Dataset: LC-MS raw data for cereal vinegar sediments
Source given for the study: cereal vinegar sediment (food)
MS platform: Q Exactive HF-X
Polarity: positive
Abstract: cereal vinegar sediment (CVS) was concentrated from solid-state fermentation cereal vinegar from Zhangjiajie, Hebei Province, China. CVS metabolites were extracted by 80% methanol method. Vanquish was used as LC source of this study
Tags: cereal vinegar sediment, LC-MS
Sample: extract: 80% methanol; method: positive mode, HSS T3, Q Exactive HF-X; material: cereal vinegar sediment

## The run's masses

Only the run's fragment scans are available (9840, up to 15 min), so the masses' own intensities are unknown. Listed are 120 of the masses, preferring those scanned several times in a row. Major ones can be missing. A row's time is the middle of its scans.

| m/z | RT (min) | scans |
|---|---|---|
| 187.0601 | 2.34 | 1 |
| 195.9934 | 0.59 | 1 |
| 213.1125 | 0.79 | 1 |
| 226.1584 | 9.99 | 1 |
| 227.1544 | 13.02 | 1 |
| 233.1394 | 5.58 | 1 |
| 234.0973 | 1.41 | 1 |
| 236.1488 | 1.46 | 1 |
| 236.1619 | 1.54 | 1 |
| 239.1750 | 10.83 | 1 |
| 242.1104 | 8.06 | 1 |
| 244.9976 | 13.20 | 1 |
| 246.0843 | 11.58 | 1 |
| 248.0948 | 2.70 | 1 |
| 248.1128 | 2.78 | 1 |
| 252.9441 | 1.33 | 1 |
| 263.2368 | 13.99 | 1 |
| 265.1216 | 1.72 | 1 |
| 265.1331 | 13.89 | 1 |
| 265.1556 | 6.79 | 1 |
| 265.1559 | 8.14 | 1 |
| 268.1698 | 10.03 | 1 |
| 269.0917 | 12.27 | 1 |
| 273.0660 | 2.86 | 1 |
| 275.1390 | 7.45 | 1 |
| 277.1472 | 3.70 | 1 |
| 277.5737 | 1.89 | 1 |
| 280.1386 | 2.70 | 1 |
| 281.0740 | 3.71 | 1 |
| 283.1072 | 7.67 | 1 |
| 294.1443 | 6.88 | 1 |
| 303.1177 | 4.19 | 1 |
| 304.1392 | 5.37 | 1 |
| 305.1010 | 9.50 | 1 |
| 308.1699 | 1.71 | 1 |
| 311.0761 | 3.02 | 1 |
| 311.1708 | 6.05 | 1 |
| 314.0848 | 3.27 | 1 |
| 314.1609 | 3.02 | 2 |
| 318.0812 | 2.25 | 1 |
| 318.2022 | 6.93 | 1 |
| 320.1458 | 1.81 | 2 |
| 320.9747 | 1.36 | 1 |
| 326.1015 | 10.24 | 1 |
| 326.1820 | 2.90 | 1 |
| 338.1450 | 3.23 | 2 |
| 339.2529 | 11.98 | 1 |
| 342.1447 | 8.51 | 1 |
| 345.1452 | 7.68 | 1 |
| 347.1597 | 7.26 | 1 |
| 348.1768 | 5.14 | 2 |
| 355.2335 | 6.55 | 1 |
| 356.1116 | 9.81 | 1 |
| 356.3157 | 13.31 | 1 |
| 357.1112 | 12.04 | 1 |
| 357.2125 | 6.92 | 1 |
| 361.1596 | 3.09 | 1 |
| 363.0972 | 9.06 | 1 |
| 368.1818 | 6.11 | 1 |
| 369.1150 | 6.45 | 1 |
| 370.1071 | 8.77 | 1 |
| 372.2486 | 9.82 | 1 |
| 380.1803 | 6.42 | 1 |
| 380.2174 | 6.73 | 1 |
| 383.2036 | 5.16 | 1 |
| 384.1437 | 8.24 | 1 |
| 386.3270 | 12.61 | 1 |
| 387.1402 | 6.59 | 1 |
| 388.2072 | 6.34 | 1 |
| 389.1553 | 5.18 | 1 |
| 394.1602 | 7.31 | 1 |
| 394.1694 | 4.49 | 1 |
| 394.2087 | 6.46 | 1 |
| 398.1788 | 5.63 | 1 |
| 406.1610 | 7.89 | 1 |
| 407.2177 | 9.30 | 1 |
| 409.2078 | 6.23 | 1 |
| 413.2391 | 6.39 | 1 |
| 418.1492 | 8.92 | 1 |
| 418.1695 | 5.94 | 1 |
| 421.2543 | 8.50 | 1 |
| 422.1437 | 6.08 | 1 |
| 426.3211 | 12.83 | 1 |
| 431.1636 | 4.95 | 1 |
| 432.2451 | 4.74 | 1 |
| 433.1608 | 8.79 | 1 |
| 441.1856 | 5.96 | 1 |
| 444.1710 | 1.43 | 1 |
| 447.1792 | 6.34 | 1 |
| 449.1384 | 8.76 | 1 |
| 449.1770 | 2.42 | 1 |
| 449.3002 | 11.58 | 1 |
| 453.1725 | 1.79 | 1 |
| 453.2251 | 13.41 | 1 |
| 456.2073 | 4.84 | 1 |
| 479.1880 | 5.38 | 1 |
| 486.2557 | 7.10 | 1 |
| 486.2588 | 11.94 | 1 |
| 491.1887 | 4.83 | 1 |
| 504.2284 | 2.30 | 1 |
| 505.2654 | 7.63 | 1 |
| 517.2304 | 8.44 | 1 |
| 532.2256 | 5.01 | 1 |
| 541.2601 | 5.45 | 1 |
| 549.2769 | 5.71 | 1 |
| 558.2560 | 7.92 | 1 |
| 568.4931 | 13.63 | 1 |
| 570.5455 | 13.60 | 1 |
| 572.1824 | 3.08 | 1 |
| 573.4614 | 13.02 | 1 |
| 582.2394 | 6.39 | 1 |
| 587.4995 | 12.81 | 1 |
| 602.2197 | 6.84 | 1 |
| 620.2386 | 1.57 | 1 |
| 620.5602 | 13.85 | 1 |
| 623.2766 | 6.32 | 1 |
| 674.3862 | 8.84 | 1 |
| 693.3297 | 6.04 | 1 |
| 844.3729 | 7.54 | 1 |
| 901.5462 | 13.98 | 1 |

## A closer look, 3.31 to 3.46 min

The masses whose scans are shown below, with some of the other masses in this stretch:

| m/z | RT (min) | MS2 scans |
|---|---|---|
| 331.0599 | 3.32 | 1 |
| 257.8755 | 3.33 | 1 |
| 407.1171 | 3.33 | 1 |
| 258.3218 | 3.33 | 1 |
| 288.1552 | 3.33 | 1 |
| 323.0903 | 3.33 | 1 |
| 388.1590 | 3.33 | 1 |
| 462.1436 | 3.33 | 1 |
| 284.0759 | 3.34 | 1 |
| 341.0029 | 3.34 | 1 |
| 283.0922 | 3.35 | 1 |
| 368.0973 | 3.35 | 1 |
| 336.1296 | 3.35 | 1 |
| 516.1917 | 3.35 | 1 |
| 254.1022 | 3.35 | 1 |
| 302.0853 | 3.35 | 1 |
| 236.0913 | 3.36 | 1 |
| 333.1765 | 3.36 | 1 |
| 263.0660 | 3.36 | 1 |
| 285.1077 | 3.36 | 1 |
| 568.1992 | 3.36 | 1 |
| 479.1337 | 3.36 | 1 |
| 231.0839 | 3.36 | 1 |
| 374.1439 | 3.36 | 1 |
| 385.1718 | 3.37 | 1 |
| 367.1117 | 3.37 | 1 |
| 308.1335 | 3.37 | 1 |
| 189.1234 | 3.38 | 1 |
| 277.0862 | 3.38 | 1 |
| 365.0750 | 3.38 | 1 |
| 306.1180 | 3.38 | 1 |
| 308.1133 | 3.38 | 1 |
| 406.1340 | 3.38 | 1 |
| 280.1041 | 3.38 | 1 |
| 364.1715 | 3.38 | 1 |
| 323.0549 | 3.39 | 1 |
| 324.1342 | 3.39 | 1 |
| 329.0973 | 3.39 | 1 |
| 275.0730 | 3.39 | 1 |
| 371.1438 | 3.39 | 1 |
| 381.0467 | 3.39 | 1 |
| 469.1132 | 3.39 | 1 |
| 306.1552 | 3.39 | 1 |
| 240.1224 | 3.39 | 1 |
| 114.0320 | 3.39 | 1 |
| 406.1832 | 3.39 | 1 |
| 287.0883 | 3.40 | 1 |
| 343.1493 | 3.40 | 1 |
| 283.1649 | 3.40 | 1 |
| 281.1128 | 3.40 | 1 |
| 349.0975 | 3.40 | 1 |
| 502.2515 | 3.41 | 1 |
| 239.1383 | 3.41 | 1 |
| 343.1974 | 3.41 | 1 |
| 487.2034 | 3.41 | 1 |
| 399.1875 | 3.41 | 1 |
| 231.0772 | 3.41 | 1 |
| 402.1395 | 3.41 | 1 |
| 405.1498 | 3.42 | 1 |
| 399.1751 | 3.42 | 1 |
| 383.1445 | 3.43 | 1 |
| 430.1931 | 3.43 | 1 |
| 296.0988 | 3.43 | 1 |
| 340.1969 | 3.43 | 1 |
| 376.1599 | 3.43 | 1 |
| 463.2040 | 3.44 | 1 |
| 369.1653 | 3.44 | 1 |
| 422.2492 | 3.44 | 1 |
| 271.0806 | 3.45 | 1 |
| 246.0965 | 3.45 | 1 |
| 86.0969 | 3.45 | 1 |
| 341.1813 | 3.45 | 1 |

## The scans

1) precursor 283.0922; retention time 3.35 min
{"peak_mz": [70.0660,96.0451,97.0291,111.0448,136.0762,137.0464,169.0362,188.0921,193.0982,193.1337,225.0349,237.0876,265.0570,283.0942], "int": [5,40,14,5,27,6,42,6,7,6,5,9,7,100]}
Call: Mass differences fit CH2O2 to 237.0876. Fragments with one fitting formula: 137.0464 C5H5N4O+, 136.0762 C8H10NO+, 111.0448 C6H7O2+, 97.0291 C5H5O2+, 96.0451 C5H6NO+, 70.0660 C4H8N+. Commonly read as 136.0762 (tyrosine immonium), though other structures fit. Formula: undetermined. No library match.

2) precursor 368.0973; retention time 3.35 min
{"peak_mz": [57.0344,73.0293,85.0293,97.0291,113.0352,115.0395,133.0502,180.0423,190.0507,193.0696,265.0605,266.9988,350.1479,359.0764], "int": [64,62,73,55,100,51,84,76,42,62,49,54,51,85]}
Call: Best ion formula, uncertain: C16H18NO9+.

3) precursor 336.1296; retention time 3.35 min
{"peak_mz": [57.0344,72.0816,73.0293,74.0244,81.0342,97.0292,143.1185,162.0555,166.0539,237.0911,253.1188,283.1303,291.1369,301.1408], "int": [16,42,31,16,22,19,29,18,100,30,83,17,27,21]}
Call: Fragments with one fitting formula: 143.1185 C7H15N2O+, 97.0292 C5H5O2+, 81.0342 C5H5O+, 74.0244 C2H4NO2+, 73.0293 C3H5O2+, 72.0816 C4H10N+. Ranked ion formulas (unconfirmed): C14H18N5O5+ 0.46. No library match.

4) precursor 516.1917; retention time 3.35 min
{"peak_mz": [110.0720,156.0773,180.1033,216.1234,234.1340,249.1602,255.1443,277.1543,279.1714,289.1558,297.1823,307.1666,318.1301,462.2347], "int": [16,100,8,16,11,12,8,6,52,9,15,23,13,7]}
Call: Fragments with one fitting formula: 156.0773 C6H10N3O2+, 110.0720 C5H8N3+. Commonly read as 110.0720 (histidine immonium), though other structures fit. Formula: undetermined. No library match.

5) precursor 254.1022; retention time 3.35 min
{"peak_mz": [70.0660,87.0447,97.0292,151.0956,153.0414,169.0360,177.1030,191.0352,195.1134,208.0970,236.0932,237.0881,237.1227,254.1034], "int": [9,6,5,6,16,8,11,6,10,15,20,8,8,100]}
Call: Best ion formula, uncertain: C12H16NO5+.
Fragment ions:
- 254.1034 C12H16NO5+ (precursor)
- 236.0932 C12H14NO4+ (H2O lost)
- 208.0970 C11H14NO3+ (CH2O2 lost)
- 191.0352 C10H7O4+
- 97.0292 C5H5O2+ (C7H11NO3 lost)
- 87.0447 C4H7O2+ (C8H9NO3 lost)
- 70.0660 C4H8N+ (C8H8O5 lost)

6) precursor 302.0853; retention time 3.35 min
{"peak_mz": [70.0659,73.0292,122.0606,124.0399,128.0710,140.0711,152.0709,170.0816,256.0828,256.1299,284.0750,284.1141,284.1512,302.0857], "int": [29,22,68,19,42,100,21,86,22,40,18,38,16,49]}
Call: Mass differences fit H2O to 284.0750. Fragments with one fitting formula: 170.0816 C8H12NO3+, 152.0709 C8H10NO2+, 140.0711 C7H10NO2+, 128.0710 C6H10NO2+, 124.0399 C6H6NO2+, 122.0606 C7H8NO+, 73.0292 C3H5O2+, 70.0659 C4H8N+. Commonly read as 70.0659 (proline immonium), though other structures fit. Ranked ion formulas (unconfirmed): C16H16NO3S+ 0.12; C10H17NNaO8+ 0.09. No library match.

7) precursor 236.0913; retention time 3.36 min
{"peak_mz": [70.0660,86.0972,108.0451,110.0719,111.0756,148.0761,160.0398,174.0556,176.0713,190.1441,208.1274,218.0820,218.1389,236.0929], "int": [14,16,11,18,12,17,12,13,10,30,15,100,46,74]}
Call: Best ion formula, uncertain: C12H14NO4+.
Fragment ions:
- 236.0929 C12H14NO4+ (precursor)
- 218.0820 C12H12NO3+ (H2O lost)
- 176.0713 C10H10NO2+ (C2H4O2 lost)
- 174.0556 C10H8NO2+ (C2H6O2 lost)
- 160.0398 C9H6NO2+ (C3H8O2 lost)
- 148.0761 C9H10NO+ (C3H4O3 lost)
- 108.0451 C6H6NO+ (C6H8O3 lost)
- 70.0660 C4H8N+ (C8H6O4 lost)

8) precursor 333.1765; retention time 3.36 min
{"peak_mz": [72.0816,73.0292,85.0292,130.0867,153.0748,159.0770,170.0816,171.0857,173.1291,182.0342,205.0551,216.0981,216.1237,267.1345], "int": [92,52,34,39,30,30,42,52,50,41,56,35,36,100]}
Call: Fragments with one fitting formula: 173.1291 C8H17N2O2+, 170.0816 C8H12NO3+, 159.0770 C6H11N2O3+, 130.0867 C6H12NO2+, 85.0292 C4H5O2+, 73.0292 C3H5O2+, 72.0816 C4H10N+. Formula: undetermined. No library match.

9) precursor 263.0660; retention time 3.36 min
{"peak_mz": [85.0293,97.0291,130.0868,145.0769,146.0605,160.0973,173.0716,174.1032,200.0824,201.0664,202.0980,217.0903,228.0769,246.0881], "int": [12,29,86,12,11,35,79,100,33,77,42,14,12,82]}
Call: Fragments with one fitting formula: 145.0769 C9H9N2+, 97.0291 C5H5O2+, 85.0293 C4H5O2+. Formula: undetermined. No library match.

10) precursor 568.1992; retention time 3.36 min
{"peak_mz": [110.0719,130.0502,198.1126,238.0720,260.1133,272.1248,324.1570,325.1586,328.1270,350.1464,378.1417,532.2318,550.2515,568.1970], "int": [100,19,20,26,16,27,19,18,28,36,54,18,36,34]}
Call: Fragments with one fitting formula: 130.0502 C5H8NO3+, 110.0719 C5H8N3+. Commonly read as 110.0719 (histidine immonium), though other structures fit. Formula: undetermined. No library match.

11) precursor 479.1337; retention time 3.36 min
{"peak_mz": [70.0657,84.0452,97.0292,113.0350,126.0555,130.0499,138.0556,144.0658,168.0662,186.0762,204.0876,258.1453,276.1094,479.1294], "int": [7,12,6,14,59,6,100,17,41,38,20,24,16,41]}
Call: Fragments with one fitting formula: 168.0662 C8H10NO3+, 144.0658 C6H10NO3+, 138.0556 C7H8NO2+, 126.0555 C6H8NO2+, 113.0350 C4H5N2O2+, 97.0292 C5H5O2+, 84.0452 C4H6NO+, 70.0657 C4H8N+. Formula: undetermined. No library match.

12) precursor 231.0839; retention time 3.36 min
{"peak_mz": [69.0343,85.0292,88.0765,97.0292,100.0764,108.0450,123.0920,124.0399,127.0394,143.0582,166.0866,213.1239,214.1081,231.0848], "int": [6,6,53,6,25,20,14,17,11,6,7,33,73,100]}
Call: Best ion formula, uncertain: C8H16NaO6+. This ion alone may not settle the call. Some main peaks are unassigned, so the spectrum may be mixed.

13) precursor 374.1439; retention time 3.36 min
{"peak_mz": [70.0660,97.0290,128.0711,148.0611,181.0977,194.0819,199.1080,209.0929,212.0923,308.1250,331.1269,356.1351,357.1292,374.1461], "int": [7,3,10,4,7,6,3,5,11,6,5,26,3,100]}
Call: Best ion formula, uncertain: C16H24NO9+.
Fragment ions:
- 374.1461 C16H24NO9+ (precursor)
- 356.1351 C16H22NO8+ (H2O lost)
- 331.1269 C14H21NO8+•
- 212.0923 C10H14NO4+ (C6H10O5 lost)
- 194.0819 C10H12NO3+ (C6H12O6 lost)
- 148.0611 C5H10NO4+
- 128.0711 C6H10NO2+
- 97.0290 C5H5O2+
- 70.0660 C4H8N+

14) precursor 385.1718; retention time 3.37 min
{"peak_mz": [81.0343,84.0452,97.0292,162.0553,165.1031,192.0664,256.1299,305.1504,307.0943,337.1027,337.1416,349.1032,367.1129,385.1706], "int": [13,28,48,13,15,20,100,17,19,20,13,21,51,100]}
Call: Mass differences fit C5H7NO3 to 256.1299. Fragments with one fitting formula: 165.1031 C9H13N2O+, 97.0292 C5H5O2+, 84.0452 C4H6NO+, 81.0343 C5H5O+. Commonly read as 84.0452 (glutamate or glutamine fragment), though other structures fit. Formula: undetermined. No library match.

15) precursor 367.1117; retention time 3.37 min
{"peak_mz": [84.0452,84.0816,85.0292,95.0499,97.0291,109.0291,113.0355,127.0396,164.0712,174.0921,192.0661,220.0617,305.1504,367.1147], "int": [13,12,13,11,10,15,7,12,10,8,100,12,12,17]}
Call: Ranked ion formulas (unconfirmed): C17H20FN2O4S+ 0.54. The first would be C17H19FN2O4S as [M+H]+. If C17H20FN2O4S+: assigned ions: 220.0617 C11H10NO4+, 192.0661 C10H10NO3+, 174.0921 C11H12NO+, 164.0712 C9H10NO2+, 127.0396 C6H7O3+, 85.0292 C4H5O2+, 84.0816 C5H10N+, 84.0452 C4H6NO+. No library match.

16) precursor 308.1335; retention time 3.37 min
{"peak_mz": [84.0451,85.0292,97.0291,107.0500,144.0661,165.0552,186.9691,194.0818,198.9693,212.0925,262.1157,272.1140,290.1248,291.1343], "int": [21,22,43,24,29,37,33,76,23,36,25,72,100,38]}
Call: Best ion formula, uncertain: C12H22NO8+. This scan alone may not settle the call.
Fragment ions:
- 290.1248 C12H20NO7+ (H2O lost)
- 272.1140 C12H18NO6+ (2 H2O lost)
- 212.0925 C10H14NO4+
- 194.0818 C10H12NO3+
- 165.0552 C9H9O3+
- 144.0661 C6H10NO3+ (C6H12O5 lost)
- 107.0500 C7H7O+
- 97.0291 C5H5O2+
- 85.0292 C4H5O2+
- 84.0451 C4H6NO+

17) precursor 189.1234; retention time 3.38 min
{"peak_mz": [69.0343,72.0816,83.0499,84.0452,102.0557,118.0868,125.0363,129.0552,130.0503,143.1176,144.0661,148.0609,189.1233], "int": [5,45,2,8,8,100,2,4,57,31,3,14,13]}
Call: C8H17N2O3+; most likely C8H16N2O3 as [M+H]+. No structure assigned.
Fragment ions:
- 189.1233 C8H17N2O3+ (precursor)
- 143.1176 C7H15N2O+ (CH2O2 lost)
- 130.0503 C5H8NO3+ (C3H9N lost)
- 118.0868 C5H12NO2+ (C3H5NO lost)
- 102.0557 C4H8NO2+ (C4H9NO lost)
- 84.0452 C4H6NO+ (C4H11NO2 lost)
- 72.0816 C4H10N+ (C4H7NO3 lost)
- 69.0343 C4H5O+ (C4H12N2O2 lost)

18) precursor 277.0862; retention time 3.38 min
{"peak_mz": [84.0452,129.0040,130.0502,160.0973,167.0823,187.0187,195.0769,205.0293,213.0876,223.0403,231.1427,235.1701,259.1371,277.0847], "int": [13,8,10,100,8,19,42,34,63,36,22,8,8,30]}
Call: Best ion formula, uncertain: C10H17N2O5S+.
Fragment ions:
- 277.0847 C10H17N2O5S+ (precursor)
- 223.0403 C6H11N2O5S+ (C4H6 lost)
- 213.0876 C9H13N2O4+ (CH4OS lost)
- 205.0293 C6H9N2O4S+ (C4H8O lost)
- 195.0769 C9H11N2O3+
- 187.0187 C6H7N2O3S+ (C4H10O2 lost)
- 167.0823 C8H11N2O2+ (C2H6O3S lost)
- 160.0973 C7H14NO3+ (C3H3NO2S lost)
- 130.0502 C5H8NO3+ (C5H9NO2S lost)
- 84.0452 C4H6NO+ (C6H11NO4S lost)

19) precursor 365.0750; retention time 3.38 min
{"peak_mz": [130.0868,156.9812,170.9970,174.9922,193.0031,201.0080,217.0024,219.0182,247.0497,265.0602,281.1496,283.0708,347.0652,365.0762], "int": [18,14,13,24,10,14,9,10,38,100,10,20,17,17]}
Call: Mass differences fit H2O to 347.0652. Fragments with one fitting formula: 130.0868 C6H12NO2+. Formula: undetermined. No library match.

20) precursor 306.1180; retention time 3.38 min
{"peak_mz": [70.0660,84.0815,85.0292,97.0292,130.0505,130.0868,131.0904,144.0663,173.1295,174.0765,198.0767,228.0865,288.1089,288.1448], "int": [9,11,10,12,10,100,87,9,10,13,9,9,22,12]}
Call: C12H20NO8+; most likely C12H19NO8 as [M+H]+. No structure assigned.
Fragment ions:
- 288.1089 C12H18NO7+ (H2O lost)
- 198.0767 C9H12NO4+ (C3H8O4 lost)
- 174.0765 C7H12NO4+ (C5H8O4 lost)
- 144.0663 C6H10NO3+ (C6H10O5 lost)
- 130.0868 C6H12NO2+ (C6H8O6 lost)
- 130.0505 C5H8NO3+ (C7H12O5 lost)
- 97.0292 C5H5O2+
- 85.0292 C4H5O2+
- 84.0815 C5H10N+
- 70.0660 C4H8N+

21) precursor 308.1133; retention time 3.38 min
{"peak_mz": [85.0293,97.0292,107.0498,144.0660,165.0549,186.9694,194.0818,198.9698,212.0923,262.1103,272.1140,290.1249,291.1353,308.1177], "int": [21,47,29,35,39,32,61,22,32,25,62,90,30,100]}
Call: Fragments with one fitting formula: 144.0660 C6H10NO3+, 107.0498 C7H7O+, 97.0292 C5H5O2+, 85.0293 C4H5O2+. Formula: undetermined. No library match.

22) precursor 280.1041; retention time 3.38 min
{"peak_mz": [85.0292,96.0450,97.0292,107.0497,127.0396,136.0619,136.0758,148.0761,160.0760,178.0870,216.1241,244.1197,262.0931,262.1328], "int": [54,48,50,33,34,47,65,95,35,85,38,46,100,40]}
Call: Fragments with one fitting formula: 160.0760 C10H10NO+, 136.0758 C8H10NO+, 136.0619 C5H6N5+, 127.0396 C6H7O3+, 97.0292 C5H5O2+, 96.0450 C5H6NO+, 85.0292 C4H5O2+. Commonly read as 136.0758 (tyrosine immonium), 136.0619 (protonated adenine), though other structures fit. Formula: undetermined. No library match.

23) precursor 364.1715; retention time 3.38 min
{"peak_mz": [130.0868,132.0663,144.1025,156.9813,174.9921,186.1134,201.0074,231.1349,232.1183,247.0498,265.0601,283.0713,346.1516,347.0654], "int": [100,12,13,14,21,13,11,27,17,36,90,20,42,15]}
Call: Fragments with one fitting formula: 144.1025 C7H14NO2+, 132.0663 C5H10NO3+, 130.0868 C6H12NO2+. Formula: undetermined. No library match.

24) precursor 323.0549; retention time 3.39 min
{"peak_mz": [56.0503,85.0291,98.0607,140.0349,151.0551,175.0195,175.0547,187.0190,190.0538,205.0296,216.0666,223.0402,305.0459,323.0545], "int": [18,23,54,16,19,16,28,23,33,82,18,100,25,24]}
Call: Mass differences fit H2O to 305.0459. Fragments with one fitting formula: 151.0551 C12H7+, 140.0349 C6H6NO3+, 98.0607 C5H8NO+, 85.0291 C4H5O2+. Ranked ion formulas (unconfirmed): C10H17N2O6P2+ 0.11. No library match.

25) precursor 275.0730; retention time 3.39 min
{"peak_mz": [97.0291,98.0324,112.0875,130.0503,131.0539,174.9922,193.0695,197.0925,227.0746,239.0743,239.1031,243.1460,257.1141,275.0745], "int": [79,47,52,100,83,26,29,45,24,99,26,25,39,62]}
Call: Fragments with one fitting formula: 97.0291 C5H5O2+. Formula: undetermined. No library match.

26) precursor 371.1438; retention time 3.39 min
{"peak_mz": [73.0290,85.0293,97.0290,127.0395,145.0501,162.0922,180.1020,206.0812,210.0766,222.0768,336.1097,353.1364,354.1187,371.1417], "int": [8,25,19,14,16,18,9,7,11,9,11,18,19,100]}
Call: Mass differences fit NH3 to 354.1187. Fragments with one fitting formula: 145.0501 C6H9O4+, 127.0395 C6H7O3+, 97.0290 C5H5O2+, 85.0293 C4H5O2+, 73.0290 C3H5O2+. Formula: undetermined. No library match.

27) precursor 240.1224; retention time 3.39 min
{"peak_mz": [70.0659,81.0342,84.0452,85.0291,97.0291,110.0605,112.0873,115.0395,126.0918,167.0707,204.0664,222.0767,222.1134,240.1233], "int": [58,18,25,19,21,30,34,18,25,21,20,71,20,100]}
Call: Best ion formula, uncertain: C12H18NO4+.
Fragment ions:
- 240.1233 C12H18NO4+ (precursor)
- 222.1134 C12H16NO3+ (H2O lost)
- 167.0707 C9H11O3+ (C3H7NO lost)
- 126.0918 C7H12NO+ (C5H6O3 lost)
- 115.0395 C5H7O3+ (C7H11NO lost)
- 110.0605 C6H8NO+ (C6H10O3 lost)
- 97.0291 C5H5O2+ (C7H13NO2 lost)
- 85.0291 C4H5O2+ (C8H13NO2 lost)
- 84.0452 C4H6NO+ (C8H12O3 lost)
- 81.0342 C5H5O+ (C7H13NO3 lost)
- 70.0659 C4H8N+ (C8H10O4 lost)

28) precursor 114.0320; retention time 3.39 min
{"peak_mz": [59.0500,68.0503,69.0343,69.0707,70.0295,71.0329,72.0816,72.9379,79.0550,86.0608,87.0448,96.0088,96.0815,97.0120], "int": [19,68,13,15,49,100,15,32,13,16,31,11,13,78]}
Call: Fragments with one fitting formula: 70.0295 C3H4NO+, 69.0343 C4H5O+. Formula: undetermined. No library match.

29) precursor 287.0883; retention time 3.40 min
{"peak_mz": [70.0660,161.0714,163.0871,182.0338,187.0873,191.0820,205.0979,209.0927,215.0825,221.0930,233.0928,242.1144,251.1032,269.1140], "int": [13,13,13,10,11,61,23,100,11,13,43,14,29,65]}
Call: Reads as calcium adduct ion (CaC8H20N2O5Na+).

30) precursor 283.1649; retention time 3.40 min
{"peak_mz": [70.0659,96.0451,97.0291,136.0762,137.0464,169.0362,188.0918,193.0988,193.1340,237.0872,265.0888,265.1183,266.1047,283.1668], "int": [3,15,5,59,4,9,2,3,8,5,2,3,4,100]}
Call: Best ion formula, uncertain: C14H23N2O4+.
Fragment ions:
- 283.1668 C14H23N2O4+ (precursor)
- 193.1340 C11H17N2O+ (C3H6O3 lost)
- 193.0988 C10H13N2O2+ (C4H10O2 lost)
- 136.0762 C8H10NO+ (C6H13NO3 lost)
- 97.0291 C5H5O2+ (C9H18N2O2 lost)
- 96.0451 C5H6NO+ (C9H17NO3 lost)
- 70.0659 C4H8N+

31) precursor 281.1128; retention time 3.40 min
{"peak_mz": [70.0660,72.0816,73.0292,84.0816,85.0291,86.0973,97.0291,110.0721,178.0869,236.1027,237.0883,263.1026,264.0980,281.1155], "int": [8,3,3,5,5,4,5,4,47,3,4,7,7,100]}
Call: Best ion formula, uncertain: C13H17N2O5+.
Fragment ions:
- 281.1155 C13H17N2O5+ (precursor)
- 237.0883 C11H13N2O4+ (C2H4O lost)
- 178.0869 C10H12NO2+ (C3H5NO3 lost)
- 97.0291 C5H5O2+ (C8H12N2O3 lost)
- 86.0973 C5H12N+ (C8H5NO5 lost)
- 85.0291 C4H5O2+ (C9H12N2O3 lost)
- 84.0816 C5H10N+ (C8H7NO5 lost)
- 73.0292 C3H5O2+
- 72.0816 C4H10N+
- 70.0660 C4H8N+

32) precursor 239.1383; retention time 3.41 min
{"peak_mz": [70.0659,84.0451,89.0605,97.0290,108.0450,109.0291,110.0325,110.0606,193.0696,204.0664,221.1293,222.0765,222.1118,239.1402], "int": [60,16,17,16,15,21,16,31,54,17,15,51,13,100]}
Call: Mass differences fit NH3 to 222.1118, H2O to 221.1293. Fragments with one fitting formula: 110.0606 C6H8NO+, 109.0291 C6H5O2+, 108.0450 C6H6NO+, 97.0290 C5H5O2+, 89.0605 C4H9O2+, 84.0451 C4H6NO+, 70.0659 C4H8N+. Commonly read as 89.0605 (polyethylene glycol unit), 84.0451 (glutamate or glutamine fragment), 70.0659 (proline immonium), though other structures fit. Formula: undetermined. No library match.

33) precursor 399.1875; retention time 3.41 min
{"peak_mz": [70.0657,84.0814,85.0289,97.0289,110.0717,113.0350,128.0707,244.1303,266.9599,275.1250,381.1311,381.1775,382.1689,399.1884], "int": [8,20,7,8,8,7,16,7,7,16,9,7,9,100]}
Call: Best ion formula, uncertain: C17H27N4O7+.
Fragment ions:
- 399.1884 C17H27N4O7+ (precursor)
- 381.1775 C17H25N4O6+ (H2O lost)
- 275.1250 C11H19N2O6+ (C6H8N2O lost)
- 244.1303 C10H18N3O4+ (C7H9NO3 lost)
- 128.0707 C6H10NO2+
- 113.0350 C4H5N2O2+
- 110.0717 C5H8N3+
- 97.0289 C5H5O2+
- 85.0289 C4H5O2+
- 84.0814 C5H10N+
- 70.0657 C4H8N+

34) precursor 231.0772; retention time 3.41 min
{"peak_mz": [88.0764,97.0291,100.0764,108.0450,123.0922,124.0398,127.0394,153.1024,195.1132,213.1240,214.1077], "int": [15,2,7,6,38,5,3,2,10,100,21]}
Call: Fragments with one fitting formula: 124.0398 C6H6NO2+, 108.0450 C6H6NO+. Formula: undetermined. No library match.

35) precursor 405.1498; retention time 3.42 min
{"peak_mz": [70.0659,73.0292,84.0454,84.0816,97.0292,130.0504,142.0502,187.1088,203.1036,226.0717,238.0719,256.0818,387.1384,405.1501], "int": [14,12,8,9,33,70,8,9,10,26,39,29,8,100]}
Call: Ranked ion formulas (unconfirmed): C16H25N2O10+ 0.73. The first would be C16H24N2O10 as [M+H]+. If C16H25N2O10+: assigned ions: 256.0818 C11H14NO6+, 238.0719 C11H12NO5+, 226.0717 C10H12NO5+, 203.1036 C8H15N2O4+, 187.1088 C8H15N2O3+, 142.0502 C6H8NO3+, 130.0504 C5H8NO3+, 97.0292 C5H5O2+, 84.0816 C5H10N+, 84.0454 C4H6NO+, 73.0292 C3H5O2+, 70.0659 C4H8N+. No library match.

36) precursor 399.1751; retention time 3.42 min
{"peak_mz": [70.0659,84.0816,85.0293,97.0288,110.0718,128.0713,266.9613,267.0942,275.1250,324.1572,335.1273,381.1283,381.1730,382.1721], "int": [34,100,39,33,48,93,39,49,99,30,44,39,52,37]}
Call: Fragments with one fitting formula: 128.0713 C6H10NO2+, 110.0718 C5H8N3+, 97.0288 C5H5O2+, 85.0293 C4H5O2+, 84.0816 C5H10N+, 70.0659 C4H8N+. Commonly read as 110.0718 (histidine immonium), 84.0816 (lysine or pipecolate immonium), 70.0659 (proline immonium), though other structures fit. Formula: undetermined. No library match.

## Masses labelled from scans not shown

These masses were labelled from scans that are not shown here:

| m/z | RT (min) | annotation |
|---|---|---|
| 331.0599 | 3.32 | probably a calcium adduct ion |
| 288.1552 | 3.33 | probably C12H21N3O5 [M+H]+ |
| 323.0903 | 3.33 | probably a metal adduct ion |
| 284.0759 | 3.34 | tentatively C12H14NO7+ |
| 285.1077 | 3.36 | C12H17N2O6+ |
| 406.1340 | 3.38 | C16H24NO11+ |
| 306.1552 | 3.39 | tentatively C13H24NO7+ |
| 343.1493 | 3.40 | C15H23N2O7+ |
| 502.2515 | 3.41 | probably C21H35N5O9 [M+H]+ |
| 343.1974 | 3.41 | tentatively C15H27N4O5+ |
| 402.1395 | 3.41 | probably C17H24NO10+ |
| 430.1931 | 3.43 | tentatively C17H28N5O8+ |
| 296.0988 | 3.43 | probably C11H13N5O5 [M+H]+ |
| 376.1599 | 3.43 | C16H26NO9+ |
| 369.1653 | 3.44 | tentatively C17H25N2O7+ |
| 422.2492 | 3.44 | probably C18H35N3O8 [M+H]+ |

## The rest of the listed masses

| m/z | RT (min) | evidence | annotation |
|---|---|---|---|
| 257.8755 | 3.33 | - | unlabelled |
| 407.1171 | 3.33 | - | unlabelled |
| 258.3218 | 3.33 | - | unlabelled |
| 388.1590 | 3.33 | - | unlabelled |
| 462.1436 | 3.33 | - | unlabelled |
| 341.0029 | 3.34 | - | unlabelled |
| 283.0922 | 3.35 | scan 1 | unlabelled |
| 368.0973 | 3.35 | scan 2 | tentatively C16H18NO9+ |
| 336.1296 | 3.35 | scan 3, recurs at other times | unlabelled (perhaps background, or a peak's tail) |
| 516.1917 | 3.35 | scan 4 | unlabelled |
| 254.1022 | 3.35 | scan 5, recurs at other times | tentatively C12H16NO5+ (perhaps background, or a peak's tail) |
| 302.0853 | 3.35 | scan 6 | unlabelled |
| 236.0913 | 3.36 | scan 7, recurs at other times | tentatively C12H14NO4+ (perhaps background, or a peak's tail) |
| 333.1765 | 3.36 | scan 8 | unlabelled |
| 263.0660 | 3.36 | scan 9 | unlabelled |
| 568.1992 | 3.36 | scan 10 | unlabelled |
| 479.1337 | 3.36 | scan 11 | unlabelled |
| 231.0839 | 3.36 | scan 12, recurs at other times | tentatively C8H16NaO6+ (the spectrum may be mixed) (perhaps background, or a peak's tail) |
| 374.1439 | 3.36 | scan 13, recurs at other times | tentatively C16H24NO9+ (perhaps background, or a peak's tail) |
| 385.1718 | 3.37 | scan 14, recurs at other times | unlabelled (perhaps background, or a peak's tail) |
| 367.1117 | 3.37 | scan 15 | unlabelled |
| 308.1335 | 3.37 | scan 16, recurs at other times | tentatively C12H22NO8+ (perhaps background, or a peak's tail) |
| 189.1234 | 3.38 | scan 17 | probably C8H16N2O3 [M+H]+ |
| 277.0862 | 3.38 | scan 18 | tentatively C10H17N2O5S+ |
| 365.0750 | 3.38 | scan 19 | unlabelled |
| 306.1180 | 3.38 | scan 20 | probably C12H19NO8 [M+H]+ |
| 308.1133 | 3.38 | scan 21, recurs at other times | unlabelled (perhaps background, or a peak's tail) |
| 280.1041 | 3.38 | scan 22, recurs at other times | unlabelled (perhaps background, or a peak's tail) |
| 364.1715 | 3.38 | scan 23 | unlabelled |
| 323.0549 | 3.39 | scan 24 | unlabelled |
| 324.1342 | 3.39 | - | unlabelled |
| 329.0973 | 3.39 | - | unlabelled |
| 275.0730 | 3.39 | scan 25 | unlabelled |
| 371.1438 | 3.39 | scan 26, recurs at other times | unlabelled (perhaps background, or a peak's tail) |
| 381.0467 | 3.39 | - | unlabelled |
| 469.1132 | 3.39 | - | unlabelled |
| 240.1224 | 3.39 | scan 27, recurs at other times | tentatively C12H18NO4+ (perhaps background, or a peak's tail) |
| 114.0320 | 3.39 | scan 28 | unlabelled |
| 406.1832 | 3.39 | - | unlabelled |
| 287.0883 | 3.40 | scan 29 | probably a calcium adduct ion |
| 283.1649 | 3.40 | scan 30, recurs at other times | tentatively C14H23N2O4+ (perhaps background, or a peak's tail) |
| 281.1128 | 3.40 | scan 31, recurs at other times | tentatively C13H17N2O5+ (perhaps background, or a peak's tail) |
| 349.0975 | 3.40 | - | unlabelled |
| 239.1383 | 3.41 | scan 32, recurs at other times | unlabelled (perhaps background, or a peak's tail) |
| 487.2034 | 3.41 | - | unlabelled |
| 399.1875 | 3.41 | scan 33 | tentatively C17H27N4O7+ |
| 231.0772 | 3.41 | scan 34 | unlabelled |
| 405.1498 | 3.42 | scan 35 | unlabelled |
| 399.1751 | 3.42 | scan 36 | unlabelled |
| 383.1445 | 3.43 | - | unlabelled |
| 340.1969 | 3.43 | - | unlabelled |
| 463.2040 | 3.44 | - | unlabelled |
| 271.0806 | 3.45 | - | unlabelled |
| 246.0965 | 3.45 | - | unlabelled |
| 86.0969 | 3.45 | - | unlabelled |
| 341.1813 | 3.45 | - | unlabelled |